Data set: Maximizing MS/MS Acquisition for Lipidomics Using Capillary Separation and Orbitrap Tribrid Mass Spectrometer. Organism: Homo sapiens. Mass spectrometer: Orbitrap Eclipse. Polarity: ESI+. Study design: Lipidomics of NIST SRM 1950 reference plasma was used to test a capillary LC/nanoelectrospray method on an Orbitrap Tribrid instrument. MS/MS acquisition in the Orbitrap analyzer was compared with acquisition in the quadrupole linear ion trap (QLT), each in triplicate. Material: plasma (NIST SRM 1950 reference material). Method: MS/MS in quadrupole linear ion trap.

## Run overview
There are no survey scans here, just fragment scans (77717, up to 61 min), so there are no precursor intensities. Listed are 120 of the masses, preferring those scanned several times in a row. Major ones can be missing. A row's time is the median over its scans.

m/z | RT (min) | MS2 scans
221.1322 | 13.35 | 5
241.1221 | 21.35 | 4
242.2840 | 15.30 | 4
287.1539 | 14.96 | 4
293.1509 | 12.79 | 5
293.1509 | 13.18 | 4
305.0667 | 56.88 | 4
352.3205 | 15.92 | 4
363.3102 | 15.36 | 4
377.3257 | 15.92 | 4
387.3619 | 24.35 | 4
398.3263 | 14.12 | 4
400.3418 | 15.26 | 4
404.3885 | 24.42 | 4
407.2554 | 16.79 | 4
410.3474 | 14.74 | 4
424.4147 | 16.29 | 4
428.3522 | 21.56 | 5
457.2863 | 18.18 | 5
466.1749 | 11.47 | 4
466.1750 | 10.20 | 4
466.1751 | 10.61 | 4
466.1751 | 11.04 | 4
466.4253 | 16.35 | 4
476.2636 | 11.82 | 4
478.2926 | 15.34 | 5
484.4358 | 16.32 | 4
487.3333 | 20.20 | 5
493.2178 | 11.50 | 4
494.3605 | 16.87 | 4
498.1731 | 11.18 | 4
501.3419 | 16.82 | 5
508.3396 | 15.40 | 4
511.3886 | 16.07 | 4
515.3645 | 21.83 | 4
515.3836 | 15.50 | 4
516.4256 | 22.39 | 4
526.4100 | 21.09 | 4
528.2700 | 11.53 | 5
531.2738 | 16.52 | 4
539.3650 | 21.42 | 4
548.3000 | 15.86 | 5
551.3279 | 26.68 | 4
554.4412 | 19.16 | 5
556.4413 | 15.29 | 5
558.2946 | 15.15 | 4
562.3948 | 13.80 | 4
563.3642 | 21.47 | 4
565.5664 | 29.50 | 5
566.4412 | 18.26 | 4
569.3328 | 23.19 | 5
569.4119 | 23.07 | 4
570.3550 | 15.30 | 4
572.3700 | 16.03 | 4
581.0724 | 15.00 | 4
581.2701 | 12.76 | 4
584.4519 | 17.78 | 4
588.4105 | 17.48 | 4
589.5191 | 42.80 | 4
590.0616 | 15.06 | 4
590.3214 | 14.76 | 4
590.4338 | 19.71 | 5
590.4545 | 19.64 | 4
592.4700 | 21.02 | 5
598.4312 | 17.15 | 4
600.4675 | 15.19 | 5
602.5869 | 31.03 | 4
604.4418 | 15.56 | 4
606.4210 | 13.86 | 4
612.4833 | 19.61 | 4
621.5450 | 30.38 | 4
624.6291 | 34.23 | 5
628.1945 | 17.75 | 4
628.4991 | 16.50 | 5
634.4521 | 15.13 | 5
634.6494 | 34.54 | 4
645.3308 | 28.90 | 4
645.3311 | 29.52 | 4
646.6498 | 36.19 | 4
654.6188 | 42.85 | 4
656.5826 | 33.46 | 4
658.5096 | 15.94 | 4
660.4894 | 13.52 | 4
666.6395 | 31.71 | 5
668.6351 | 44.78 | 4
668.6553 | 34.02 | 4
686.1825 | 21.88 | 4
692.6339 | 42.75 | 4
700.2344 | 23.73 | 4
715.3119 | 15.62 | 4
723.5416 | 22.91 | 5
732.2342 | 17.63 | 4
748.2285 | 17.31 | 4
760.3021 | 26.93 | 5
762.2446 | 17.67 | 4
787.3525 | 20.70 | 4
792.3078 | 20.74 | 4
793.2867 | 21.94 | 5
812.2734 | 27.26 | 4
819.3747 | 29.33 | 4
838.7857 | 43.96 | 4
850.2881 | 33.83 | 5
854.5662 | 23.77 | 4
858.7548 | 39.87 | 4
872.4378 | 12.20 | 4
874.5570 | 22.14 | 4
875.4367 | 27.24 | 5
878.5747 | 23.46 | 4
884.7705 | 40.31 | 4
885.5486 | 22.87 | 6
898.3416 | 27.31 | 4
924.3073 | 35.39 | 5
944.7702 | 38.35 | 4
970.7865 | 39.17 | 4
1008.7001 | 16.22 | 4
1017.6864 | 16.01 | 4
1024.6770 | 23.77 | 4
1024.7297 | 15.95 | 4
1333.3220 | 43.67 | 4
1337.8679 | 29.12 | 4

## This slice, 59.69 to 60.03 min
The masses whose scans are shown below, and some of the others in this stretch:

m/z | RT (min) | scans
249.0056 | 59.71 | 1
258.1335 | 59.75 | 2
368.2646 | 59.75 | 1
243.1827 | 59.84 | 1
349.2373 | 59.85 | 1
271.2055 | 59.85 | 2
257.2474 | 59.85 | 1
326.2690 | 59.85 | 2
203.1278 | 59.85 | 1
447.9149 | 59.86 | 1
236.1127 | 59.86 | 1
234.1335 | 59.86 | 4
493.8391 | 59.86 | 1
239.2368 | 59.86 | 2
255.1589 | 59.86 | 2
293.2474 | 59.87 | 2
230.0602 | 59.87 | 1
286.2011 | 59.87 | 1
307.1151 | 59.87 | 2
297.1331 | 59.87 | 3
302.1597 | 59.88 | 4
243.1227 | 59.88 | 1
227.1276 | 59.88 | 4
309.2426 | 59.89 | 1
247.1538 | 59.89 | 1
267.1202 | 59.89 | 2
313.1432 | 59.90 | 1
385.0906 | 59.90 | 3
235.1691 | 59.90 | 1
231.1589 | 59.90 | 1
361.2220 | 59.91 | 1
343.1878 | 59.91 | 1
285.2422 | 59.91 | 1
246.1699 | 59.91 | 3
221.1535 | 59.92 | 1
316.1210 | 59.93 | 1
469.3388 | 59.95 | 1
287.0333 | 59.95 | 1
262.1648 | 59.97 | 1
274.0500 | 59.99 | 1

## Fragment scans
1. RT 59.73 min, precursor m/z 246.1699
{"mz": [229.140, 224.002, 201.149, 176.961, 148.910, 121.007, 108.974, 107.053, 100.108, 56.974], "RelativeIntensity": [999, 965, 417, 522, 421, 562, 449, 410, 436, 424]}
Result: Tentative composition C12H24NO4+. Much of the strong signal is not assigned to this ion.

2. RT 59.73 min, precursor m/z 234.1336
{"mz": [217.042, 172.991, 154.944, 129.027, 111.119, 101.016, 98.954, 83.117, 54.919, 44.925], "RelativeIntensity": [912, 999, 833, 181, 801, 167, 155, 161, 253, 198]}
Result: Tentative composition C10H20NO5+. Much of the strong signal is not assigned to this ion.

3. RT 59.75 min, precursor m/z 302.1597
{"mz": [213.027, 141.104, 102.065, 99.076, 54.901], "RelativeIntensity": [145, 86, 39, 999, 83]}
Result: Tentative composition C14H24NO6+. A better scan would help confirm this. Much of the strong signal is not assigned to this ion.

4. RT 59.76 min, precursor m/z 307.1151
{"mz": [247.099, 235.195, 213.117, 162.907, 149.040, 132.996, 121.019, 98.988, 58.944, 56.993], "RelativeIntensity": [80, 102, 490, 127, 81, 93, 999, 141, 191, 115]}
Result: Tentative composition C14H20NaO6+. This ion alone may not settle the call. Much of the strong signal is not assigned to this ion.

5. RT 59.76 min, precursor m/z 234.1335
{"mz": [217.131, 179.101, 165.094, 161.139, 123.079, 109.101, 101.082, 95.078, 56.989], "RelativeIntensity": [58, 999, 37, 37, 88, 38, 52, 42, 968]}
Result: Tentative composition C10H20NO5+. A better scan would help confirm this. Much of the strong signal is not assigned to this ion.

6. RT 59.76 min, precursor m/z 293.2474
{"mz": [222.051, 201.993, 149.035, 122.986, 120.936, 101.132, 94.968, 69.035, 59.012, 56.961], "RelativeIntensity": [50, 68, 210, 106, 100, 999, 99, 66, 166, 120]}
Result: Tentative composition C19H33O2+. Estimated probability 0.85.
Assigned peaks: 59.012 C2H3O2+; 101.132 C7H17+

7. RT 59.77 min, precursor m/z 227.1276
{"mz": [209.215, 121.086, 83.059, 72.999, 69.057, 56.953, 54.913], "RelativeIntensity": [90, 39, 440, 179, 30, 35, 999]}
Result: Composition C12H19O4+; not identified further. A better scan would help confirm this. Much of the strong signal is not assigned to this ion.

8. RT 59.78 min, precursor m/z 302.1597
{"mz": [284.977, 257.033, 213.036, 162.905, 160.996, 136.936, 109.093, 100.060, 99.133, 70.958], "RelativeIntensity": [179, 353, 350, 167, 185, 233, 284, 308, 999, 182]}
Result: Tentative composition C14H24NO6+. A better scan would help confirm this. Much of the strong signal is not assigned to this ion.

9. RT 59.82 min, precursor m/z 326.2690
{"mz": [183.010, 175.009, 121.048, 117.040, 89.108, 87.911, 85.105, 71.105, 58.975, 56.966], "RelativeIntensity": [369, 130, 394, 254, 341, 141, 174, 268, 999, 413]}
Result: Tentative composition C19H36NO3+. Much of the strong signal is not assigned to this ion.

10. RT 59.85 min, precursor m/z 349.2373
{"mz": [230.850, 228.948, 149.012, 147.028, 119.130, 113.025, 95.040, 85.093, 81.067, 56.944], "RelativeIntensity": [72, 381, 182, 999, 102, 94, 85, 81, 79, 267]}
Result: Tentative composition C21H33O4+. Much of the strong signal is not assigned to this ion.

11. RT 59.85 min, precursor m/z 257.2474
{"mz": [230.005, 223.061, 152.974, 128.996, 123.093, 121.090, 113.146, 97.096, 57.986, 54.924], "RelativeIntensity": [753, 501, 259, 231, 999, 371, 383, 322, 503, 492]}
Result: Tentative composition C16H33O2+. Much of the strong signal is not assigned to this ion.

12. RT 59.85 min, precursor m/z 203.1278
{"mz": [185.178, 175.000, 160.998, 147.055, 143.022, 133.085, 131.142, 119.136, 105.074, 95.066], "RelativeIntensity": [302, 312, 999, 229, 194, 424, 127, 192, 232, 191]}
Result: Tentative composition C10H19O4+. May be an in-source fragment.

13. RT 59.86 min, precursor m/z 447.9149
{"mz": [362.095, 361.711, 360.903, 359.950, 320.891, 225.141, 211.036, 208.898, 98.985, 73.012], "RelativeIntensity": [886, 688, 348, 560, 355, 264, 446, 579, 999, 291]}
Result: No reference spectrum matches. No formula scored well.

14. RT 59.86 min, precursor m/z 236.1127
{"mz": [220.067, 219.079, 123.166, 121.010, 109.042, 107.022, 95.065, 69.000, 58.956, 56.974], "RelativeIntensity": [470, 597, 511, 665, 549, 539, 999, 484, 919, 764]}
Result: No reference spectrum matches. No formula scored well.

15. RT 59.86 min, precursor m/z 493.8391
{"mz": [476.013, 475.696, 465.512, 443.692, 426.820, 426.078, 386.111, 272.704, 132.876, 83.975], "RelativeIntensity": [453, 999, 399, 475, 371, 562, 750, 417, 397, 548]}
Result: Likely inorganic or metal-containing ion. Estimated probability 0.65.

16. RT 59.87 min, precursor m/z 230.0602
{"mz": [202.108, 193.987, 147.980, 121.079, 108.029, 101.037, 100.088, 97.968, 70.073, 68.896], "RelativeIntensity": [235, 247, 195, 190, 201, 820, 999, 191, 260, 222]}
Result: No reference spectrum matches. No formula scored well.

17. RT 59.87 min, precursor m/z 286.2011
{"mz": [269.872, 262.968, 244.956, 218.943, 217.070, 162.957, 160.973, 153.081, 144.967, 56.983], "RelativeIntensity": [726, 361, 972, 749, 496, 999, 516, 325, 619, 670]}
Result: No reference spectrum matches. No formula scored well.

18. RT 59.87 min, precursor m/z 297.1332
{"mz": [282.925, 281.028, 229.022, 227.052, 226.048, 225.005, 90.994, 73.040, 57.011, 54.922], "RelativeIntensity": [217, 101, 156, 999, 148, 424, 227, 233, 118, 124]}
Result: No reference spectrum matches. No formula scored well.

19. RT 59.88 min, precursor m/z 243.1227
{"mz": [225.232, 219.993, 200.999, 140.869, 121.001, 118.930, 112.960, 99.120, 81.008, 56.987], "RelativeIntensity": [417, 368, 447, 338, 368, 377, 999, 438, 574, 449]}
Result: Tentative composition C12H19O5+. This ion alone may not settle the call. Much of the strong signal is not assigned to this ion.

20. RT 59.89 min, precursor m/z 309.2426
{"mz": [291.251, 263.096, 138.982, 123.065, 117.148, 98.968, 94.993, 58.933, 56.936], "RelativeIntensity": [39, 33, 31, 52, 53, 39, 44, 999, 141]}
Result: Tentative composition C19H33O3+. This ion alone may not settle the call. Much of the strong signal is not assigned to this ion.

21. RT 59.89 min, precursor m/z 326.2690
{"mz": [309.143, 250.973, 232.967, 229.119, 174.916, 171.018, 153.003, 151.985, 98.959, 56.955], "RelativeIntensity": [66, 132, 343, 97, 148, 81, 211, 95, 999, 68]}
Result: Tentative composition C19H36NO3+. A better scan would help confirm this. Much of the strong signal is not assigned to this ion.

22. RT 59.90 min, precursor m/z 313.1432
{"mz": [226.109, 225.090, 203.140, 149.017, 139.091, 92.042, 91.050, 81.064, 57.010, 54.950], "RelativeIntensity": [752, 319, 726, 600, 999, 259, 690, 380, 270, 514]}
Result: Tentative composition C19H21O4+. Much of the strong signal is not assigned to this ion.

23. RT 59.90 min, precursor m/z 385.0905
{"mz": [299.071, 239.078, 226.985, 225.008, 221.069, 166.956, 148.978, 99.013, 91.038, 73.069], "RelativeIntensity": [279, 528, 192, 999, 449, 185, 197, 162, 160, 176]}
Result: Likely siloxane background ion. A better scan would help confirm this. Estimated probability 0.93.

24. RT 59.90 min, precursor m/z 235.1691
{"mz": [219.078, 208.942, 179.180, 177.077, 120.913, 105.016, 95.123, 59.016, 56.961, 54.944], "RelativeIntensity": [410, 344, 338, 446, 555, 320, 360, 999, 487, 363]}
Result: Tentative composition C15H23O2+. Much of the strong signal is not assigned to this ion.

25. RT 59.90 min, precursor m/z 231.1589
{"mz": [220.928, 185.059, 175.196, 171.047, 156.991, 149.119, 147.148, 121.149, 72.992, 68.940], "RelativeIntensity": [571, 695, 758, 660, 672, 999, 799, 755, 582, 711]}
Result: Tentative composition C12H23O4+. A better scan would help confirm this. Much of the strong signal is not assigned to this ion.

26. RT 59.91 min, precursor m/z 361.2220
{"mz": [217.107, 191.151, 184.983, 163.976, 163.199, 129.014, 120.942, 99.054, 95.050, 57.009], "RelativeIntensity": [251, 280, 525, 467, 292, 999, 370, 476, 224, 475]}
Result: Tentative composition C18H33O7+. Much of the strong signal is not assigned to this ion.

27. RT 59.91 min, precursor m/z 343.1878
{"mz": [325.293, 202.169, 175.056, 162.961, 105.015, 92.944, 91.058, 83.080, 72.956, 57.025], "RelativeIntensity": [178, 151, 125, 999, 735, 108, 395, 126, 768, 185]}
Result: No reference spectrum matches. No formula scored well. Mass differences fit C2H8NO4P to 202.169.

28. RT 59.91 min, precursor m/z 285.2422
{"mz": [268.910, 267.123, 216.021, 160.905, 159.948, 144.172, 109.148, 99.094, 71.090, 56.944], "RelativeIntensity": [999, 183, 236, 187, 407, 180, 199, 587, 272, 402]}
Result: Tentative composition C17H33O3+. Much of the strong signal is not assigned to this ion.

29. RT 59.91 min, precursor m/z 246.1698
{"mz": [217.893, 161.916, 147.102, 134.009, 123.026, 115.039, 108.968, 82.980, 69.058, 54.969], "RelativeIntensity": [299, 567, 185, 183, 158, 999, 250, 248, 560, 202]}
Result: Tentative composition C12H24NO4+. Much of the strong signal is not assigned to this ion.

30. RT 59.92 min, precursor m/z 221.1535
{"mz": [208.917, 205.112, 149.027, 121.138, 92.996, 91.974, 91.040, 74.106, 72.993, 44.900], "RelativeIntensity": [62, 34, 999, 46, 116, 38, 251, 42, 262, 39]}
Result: Tentative composition C14H21O2+. Much of the strong signal is not assigned to this ion.

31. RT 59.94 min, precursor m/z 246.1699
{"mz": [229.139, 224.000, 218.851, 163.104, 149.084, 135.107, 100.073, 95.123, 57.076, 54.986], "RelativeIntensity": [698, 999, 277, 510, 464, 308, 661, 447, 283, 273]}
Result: Tentative composition C12H24NO4+. Much of the strong signal is not assigned to this ion.

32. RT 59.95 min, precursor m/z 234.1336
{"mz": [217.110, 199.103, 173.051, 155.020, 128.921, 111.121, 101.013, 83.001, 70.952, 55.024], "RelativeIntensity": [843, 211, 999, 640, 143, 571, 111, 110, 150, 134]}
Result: Tentative composition C10H20NO5+. Much of the strong signal is not assigned to this ion.

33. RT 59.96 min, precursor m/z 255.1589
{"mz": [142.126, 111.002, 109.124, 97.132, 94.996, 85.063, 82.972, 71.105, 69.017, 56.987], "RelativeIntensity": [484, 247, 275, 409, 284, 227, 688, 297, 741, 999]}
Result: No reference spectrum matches. No formula scored well.

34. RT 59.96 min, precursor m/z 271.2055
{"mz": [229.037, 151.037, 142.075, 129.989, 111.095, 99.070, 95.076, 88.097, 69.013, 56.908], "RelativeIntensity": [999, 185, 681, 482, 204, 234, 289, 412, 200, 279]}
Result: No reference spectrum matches. No formula scored well.

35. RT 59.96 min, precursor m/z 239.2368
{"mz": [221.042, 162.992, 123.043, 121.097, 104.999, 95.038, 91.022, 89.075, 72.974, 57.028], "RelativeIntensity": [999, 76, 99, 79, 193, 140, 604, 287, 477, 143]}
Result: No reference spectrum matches. No formula scored well.

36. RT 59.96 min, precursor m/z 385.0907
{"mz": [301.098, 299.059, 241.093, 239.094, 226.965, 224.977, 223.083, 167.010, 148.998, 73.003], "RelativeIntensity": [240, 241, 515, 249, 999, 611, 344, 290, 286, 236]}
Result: Likely siloxane background ion. A better scan would help confirm this. Estimated probability 0.93.

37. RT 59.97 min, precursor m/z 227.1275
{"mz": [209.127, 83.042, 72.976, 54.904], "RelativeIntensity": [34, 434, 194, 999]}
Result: Composition C12H19O4+; not identified further. A better scan would help confirm this. Much of the strong signal is not assigned to this ion.

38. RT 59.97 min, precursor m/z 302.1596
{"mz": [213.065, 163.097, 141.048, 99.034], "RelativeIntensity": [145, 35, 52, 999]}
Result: Composition C14H24NO6+; not identified further. A better scan would help confirm this. Much of the strong signal is not assigned to this ion.

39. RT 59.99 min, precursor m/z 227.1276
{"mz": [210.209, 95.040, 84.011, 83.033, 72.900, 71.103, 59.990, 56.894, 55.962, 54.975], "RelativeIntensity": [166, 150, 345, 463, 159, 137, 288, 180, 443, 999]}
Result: Composition C12H19O4+; not identified further. A better scan would help confirm this. Much of the strong signal is not assigned to this ion.

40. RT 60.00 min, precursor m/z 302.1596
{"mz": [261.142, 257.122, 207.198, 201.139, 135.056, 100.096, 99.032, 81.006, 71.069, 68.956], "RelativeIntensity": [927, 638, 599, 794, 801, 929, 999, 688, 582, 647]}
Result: Composition C14H24NO6+; not identified further. A better scan would help confirm this. Much of the strong signal is not assigned to this ion.

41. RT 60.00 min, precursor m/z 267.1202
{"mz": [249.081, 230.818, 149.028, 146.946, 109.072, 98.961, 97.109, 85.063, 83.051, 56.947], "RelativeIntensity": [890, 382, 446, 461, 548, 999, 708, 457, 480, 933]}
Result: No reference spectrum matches. No formula scored well.

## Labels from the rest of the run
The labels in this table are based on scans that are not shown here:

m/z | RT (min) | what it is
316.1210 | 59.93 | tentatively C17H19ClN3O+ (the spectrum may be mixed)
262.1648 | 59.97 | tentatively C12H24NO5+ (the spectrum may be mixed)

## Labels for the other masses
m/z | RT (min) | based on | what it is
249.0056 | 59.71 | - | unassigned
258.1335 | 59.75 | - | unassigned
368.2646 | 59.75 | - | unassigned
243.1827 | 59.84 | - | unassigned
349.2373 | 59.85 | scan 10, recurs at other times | tentatively C21H33O4+ (the spectrum may be mixed) (perhaps background, or a peak's tail)
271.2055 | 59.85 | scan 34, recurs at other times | unassigned (perhaps background, or a peak's tail)
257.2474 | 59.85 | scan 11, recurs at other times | tentatively C16H33O2+ (the spectrum may be mixed) (perhaps background, or a peak's tail)
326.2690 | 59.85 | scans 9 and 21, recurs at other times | tentatively C19H36NO3+ (the spectrum may be mixed) (perhaps background, or a peak's tail)
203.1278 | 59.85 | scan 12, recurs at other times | tentatively C10H19O4+ (perhaps background, or a peak's tail)
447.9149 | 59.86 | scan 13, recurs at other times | unassigned (perhaps background, or a peak's tail)
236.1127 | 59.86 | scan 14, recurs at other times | unassigned (perhaps background, or a peak's tail)
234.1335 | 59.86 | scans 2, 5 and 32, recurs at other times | tentatively C10H20NO5+ (the spectrum may be mixed) (perhaps background, or a peak's tail)
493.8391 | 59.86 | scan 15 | probably an inorganic or metal-containing ion
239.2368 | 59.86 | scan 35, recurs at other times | unassigned (perhaps background, or a peak's tail)
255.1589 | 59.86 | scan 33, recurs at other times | unassigned (perhaps background, or a peak's tail)
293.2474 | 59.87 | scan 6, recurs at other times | tentatively C19H33O2+ (perhaps background, or a peak's tail)
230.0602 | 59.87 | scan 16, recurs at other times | unassigned (perhaps background, or a peak's tail)
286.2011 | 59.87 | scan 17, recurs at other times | unassigned (perhaps background, or a peak's tail)
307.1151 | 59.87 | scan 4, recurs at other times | tentatively C14H20NaO6+ (the spectrum may be mixed) (perhaps background, or a peak's tail)
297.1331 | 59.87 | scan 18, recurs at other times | unassigned (perhaps background, or a peak's tail)
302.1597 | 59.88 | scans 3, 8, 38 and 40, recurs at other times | tentatively C14H24NO6+ (the spectrum may be mixed) (perhaps background, or a peak's tail)
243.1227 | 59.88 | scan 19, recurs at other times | tentatively C12H19O5+ (the spectrum may be mixed) (perhaps background, or a peak's tail)
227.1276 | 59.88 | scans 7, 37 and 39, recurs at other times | probably C12H19O4+ (the spectrum may be mixed) (perhaps background, or a peak's tail)
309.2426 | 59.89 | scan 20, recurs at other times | tentatively C19H33O3+ (the spectrum may be mixed) (perhaps background, or a peak's tail)
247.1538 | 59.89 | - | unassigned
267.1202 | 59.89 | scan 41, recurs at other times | unassigned (perhaps background, or a peak's tail)
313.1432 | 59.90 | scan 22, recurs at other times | tentatively C19H21O4+ (the spectrum may be mixed) (perhaps background, or a peak's tail)
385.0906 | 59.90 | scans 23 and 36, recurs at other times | probably a siloxane background ion (perhaps background, or a peak's tail)
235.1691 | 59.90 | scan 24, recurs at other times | tentatively C15H23O2+ (the spectrum may be mixed) (perhaps background, or a peak's tail)
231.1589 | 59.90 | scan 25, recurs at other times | tentatively C12H23O4+ (the spectrum may be mixed) (perhaps background, or a peak's tail)
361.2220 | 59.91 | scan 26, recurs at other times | tentatively C18H33O7+ (the spectrum may be mixed) (perhaps background, or a peak's tail)
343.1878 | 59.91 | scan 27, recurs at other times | unassigned (perhaps background, or a peak's tail)
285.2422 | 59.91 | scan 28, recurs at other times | tentatively C17H33O3+ (the spectrum may be mixed) (perhaps background, or a peak's tail)
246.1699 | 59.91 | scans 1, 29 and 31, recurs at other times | tentatively C12H24NO4+ (the spectrum may be mixed) (perhaps background, or a peak's tail)
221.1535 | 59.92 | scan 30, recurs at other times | tentatively C14H21O2+ (the spectrum may be mixed) (perhaps background, or a peak's tail)
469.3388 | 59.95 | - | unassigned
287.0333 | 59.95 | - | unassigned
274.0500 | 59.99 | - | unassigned